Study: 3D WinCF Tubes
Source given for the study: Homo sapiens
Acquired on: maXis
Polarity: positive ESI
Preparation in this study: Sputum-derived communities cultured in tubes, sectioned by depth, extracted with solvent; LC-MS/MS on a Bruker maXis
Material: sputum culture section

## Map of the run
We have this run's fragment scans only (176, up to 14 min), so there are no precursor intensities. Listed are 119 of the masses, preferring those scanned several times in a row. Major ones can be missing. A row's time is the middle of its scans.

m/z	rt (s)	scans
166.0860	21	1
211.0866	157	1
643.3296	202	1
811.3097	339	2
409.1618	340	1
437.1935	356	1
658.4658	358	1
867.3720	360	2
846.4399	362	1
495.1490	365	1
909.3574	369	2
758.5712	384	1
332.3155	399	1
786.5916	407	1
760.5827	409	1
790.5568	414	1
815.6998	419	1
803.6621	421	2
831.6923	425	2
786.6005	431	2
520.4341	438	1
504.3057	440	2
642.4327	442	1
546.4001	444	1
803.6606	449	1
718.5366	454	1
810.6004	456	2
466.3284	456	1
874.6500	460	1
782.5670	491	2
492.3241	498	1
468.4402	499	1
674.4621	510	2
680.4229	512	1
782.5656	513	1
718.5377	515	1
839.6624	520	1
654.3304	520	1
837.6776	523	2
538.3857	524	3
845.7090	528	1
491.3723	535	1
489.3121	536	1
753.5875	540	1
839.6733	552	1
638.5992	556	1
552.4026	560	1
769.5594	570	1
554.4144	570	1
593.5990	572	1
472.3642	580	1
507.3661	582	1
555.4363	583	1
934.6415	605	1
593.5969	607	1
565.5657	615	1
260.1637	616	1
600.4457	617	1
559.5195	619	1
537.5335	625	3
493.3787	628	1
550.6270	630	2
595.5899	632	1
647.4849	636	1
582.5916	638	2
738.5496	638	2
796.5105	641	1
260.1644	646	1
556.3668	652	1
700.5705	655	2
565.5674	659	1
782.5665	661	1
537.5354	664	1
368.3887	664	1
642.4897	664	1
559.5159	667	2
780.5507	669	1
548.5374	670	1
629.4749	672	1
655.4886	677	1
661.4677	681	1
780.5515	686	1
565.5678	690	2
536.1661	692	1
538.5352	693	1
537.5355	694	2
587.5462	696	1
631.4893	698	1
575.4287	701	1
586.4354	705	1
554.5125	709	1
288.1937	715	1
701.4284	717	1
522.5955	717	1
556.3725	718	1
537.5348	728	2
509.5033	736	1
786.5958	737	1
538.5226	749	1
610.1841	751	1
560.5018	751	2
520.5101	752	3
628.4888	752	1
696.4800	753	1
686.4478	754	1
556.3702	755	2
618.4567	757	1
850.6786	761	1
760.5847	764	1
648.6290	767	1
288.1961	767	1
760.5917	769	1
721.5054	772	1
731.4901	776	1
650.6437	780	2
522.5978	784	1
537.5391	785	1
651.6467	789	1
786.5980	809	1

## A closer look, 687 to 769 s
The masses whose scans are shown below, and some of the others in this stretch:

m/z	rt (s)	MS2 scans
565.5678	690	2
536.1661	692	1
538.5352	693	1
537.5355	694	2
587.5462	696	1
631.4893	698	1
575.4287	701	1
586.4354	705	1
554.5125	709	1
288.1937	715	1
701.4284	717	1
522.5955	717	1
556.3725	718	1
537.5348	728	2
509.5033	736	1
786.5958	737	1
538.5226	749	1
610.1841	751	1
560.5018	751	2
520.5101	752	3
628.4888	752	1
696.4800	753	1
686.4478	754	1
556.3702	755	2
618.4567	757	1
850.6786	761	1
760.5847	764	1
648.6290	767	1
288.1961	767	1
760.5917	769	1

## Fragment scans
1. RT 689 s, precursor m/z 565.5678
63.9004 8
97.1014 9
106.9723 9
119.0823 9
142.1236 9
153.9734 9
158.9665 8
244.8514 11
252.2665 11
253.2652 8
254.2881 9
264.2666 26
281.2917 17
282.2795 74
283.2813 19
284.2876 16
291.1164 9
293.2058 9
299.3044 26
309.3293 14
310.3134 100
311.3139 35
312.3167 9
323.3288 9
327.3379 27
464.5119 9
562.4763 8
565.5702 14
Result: The ion is C36H73N2O2+. This scan alone may not settle the call.

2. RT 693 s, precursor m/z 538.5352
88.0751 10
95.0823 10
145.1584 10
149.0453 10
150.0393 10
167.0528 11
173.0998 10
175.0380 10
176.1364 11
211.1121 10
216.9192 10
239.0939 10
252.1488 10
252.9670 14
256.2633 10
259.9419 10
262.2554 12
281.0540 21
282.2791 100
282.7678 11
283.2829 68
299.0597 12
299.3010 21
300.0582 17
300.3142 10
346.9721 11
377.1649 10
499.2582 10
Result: Small ions: 145.1584 C9H21O+, 88.0751 C4H10NO+.

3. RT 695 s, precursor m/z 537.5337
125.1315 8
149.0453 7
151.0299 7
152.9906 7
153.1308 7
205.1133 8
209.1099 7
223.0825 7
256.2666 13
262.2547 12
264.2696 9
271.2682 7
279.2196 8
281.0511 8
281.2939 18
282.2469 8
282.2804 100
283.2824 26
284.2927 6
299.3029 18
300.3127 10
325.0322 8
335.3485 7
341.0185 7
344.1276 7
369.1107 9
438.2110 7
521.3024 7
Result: Ion formula probably C34H69N2O2+. This scan alone may not settle the call.
Ranked candidates for C34H68N2O2 [M+H]+:
- N-[2-(hexadecanoylamino)ethyl]hexadecanamide, CCCCCCCCCCCCCCCC(=O)NCCNC(=O)CCCCCCCCCCCCCCC (0.28)
- 2-hexyl-N-[2-(2-hexyldecanoylamino)ethyl]decanamide, CCCCCCCCC(CCCCCC)C(=O)NCCNC(=O)C(CCCCCC)CCCCCCCC (0.04)
- other (0.68)
Peaks:
- 125.1315 = C9H17+
- 264.2696 = C18H34N+
- 281.2939 = C18H37N2+
- 282.2804 = C18H36NO+
- 284.2927 = C18H38NO+
- 299.3029 = C18H39N2O+

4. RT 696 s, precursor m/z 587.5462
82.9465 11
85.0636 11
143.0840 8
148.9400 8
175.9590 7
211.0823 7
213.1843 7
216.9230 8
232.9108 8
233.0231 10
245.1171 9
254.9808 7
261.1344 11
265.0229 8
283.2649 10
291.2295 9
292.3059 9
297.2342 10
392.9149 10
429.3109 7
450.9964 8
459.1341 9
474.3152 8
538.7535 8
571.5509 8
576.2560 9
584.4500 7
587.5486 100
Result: The ion is C36H72N2NaO2+. Another ion of the same compound would help confirm this.

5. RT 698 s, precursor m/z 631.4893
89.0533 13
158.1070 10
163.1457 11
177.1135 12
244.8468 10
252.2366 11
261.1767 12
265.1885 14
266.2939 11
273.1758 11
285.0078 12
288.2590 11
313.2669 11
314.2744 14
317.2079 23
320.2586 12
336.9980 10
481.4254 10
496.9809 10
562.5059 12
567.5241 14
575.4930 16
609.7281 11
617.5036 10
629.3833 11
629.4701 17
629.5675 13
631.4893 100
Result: Ion formula probably C39H67O6+. This scan alone may not settle the call. Much of the strong signal is not assigned to this ion.

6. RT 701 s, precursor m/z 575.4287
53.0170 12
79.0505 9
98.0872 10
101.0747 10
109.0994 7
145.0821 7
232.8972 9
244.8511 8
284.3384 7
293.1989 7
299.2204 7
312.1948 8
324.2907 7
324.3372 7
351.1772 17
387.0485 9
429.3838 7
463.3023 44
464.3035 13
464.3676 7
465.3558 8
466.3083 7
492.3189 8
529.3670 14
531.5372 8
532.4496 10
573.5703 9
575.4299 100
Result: Ion formula probably C33H60NaO6+. This scan alone may not settle the call.

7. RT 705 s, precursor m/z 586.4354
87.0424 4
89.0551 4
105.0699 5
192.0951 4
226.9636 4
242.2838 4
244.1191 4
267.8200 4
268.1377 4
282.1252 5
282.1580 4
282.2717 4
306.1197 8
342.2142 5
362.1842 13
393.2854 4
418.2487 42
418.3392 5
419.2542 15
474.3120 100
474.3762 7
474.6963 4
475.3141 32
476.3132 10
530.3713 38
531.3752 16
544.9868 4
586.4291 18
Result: Ion C36H61NO3P+, likely [M+H]+ of C36H60NO3P; structure open.
Ranked candidates for C36H60NO3P [M+H]+:
- CCCCN(CCCC)P(=O)(Oc1ccc(C(C)(C)C)cc1C(C)(C)C)Oc1ccc(C(C)(C)C)cc1C(C)(C)C (in silico) (0.11)
- CC(C)(C)c1cc(C(C)(C)C)c(OP(N)(=O)Oc2c(C(C)(C)C)cc(C(C)(C)C)cc2C(C)(C)C)c(C(C)(C)C)c1 (in silico) (0.03)
- other (0.86)
Peaks:
- 105.0699 = C8H9+
- 362.1842 = C20H29NO3P+
- 418.2487 = C24H37NO3P+
- 474.3120 = C28H45NO3P+
- 530.3713 = C32H53NO3P+

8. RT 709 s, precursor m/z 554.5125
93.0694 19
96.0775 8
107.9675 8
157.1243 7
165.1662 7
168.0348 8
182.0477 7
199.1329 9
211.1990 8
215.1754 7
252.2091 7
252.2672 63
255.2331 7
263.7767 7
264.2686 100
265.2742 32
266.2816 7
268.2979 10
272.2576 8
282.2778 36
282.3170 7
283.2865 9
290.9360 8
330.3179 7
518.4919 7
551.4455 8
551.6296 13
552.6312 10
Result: Ion C34H68NO4+, likely [M+H]+ of C34H67NO4; structure open.
Peaks:
- 93.0694 = C7H9+
- 199.1329 = C11H19O3+
- 252.2672 = C17H34N+
- 255.2331 = C16H31O2+
- 264.2686 = C18H34N+
- 266.2816 = C18H36N+
- 268.2979 = C18H38N+
- 272.2576 = C16H34NO2+
- 282.2778 = C18H36NO+
- 282.3170 = C19H40N+
- 518.4919 = C34H64NO2+

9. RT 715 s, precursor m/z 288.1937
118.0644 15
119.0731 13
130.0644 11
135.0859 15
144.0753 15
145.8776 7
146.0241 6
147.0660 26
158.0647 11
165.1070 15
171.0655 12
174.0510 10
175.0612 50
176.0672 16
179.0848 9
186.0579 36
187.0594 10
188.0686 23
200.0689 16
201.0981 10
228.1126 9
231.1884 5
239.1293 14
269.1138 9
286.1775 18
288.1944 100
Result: Ion formula probably C18H26NO2+.

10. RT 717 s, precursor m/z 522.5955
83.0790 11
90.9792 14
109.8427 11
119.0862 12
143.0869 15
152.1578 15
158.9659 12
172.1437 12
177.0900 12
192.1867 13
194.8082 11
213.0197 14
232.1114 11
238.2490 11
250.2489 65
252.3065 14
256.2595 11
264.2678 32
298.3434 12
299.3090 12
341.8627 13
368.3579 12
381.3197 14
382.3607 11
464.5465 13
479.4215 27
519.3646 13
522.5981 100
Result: Ion formula probably C36H76N+. This scan alone may not settle the call. Much of the strong signal is not assigned to this ion.

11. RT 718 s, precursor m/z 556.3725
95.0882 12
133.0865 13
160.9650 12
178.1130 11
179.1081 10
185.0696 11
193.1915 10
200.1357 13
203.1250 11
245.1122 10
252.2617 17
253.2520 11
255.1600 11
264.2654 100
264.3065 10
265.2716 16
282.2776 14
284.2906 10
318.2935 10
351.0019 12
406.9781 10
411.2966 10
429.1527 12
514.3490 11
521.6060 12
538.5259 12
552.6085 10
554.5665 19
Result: A weak lead: CerP 28:1;O2, C28H56NO6P, [M+Na]+.

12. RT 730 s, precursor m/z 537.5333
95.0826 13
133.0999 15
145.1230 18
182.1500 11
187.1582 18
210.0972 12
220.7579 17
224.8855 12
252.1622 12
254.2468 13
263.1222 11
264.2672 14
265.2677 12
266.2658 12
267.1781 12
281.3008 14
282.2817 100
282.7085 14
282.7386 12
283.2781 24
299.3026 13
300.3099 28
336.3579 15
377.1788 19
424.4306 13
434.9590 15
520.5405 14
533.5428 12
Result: Ion formula probably C34H69N2O2+. This scan alone may not settle the call.

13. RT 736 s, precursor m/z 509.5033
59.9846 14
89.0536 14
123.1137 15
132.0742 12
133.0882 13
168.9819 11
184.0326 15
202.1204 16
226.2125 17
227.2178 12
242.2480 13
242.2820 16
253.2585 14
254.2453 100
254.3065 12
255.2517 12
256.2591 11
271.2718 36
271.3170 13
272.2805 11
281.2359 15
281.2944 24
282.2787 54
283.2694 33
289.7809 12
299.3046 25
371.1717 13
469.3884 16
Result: Ranked ion formulas (unconfirmed): C32H65N2O2+ 0.61. Top candidate: [M+H]+ of C32H64N2O2. Assuming C32H65N2O2+: assigned ions: 299.3046 C18H39N2O+, 282.2787 C18H36NO+, 281.2944 C18H37N2+, 271.2718 C16H35N2O+, 254.2453 C16H32NO+, 242.2820 C16H36N+, 242.2480 C15H32NO+.

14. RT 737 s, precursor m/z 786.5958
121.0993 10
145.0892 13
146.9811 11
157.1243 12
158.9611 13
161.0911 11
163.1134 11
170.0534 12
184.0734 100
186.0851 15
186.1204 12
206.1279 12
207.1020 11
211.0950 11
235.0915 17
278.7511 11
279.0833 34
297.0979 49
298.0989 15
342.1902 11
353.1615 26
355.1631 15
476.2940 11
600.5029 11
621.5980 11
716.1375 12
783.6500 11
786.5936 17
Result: Ion formula probably C44H85NO8P+. This scan alone may not settle the call.

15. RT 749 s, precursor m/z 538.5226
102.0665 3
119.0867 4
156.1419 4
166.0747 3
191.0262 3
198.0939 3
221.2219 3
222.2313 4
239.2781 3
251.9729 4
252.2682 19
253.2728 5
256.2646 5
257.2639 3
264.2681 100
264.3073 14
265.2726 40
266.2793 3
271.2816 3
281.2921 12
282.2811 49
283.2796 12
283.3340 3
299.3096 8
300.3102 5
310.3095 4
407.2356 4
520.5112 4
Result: The ion is C34H68NO3+. This scan alone may not settle the call.

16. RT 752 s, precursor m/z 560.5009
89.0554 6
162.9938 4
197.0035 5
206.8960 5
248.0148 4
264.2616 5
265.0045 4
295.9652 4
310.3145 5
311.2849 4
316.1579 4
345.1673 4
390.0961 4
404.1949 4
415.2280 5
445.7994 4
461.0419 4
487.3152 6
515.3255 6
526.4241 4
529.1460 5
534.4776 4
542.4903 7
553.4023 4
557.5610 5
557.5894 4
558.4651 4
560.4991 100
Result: Ion formula probably C34H67NNaO3+. Another ion of the same compound would help confirm this.

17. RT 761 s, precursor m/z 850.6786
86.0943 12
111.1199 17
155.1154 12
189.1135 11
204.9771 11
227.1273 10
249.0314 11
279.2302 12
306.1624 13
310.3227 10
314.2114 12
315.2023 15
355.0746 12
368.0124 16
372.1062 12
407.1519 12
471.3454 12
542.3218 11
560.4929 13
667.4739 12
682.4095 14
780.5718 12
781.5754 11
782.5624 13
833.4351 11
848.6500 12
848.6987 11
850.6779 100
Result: Ion formula probably C48H93NNaO9+. Another ion of the same compound would help confirm this.

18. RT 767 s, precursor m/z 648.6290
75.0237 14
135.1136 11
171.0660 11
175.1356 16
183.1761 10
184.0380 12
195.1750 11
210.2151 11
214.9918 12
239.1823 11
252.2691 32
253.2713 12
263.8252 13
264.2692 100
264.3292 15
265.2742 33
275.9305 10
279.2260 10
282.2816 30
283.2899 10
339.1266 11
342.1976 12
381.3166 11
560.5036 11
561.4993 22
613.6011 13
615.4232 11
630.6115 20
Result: Probably Cer 42:2;O2, C42H81NO3, as [M+H]+.

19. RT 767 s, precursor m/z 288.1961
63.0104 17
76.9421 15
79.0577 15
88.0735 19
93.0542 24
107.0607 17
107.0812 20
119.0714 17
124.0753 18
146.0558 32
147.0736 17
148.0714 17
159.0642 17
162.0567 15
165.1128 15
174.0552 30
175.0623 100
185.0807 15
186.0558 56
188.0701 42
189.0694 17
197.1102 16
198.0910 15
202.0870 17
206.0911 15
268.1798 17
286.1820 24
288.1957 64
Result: The ion is C18H26NO2+. Much of the strong signal is not assigned to this ion.

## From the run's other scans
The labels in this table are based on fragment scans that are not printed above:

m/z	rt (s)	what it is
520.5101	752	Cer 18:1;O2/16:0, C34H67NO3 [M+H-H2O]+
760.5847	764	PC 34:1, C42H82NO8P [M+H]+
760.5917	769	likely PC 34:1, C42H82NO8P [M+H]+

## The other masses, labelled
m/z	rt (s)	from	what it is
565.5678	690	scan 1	probably C36H73N2O2+
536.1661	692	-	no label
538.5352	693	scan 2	no label
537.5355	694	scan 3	tentatively C34H69N2O2+
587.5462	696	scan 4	probably C36H72N2NaO2+
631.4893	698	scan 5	tentatively C39H67O6+ (the spectrum may be mixed)
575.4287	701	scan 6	tentatively C33H60NaO6+
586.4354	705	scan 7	probably C36H60NO3P [M+H]+
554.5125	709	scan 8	probably C34H67NO4 [M+H]+
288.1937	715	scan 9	tentatively C18H26NO2+
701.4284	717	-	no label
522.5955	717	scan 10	tentatively C36H76N+ (the spectrum may be mixed)
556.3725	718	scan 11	tentatively CerP 28:1;O2, C28H56NO6P [M+Na]+
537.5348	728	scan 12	tentatively C34H69N2O2+
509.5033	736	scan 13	no label
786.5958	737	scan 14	tentatively C44H85NO8P+
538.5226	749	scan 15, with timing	probably [M+H]+ of the molecule that gives 520.5101 (Cer 18:1;O2/16:0)
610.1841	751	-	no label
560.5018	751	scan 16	tentatively C34H67NNaO3+
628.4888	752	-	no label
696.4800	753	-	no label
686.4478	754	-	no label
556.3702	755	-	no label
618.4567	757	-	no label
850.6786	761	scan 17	tentatively C48H93NNaO9+
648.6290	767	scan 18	likely Cer 42:2;O2, C42H81NO3 [M+H]+
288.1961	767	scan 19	probably C18H26NO2+ (the spectrum may be mixed)

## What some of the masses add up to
- At 752 s, 2 masses probably come from one molecule, Cer 18:1;O2/16:0 (C34H67NO3): 520.5101 [M+H-H2O]+ and 538.5226 [M+H]+.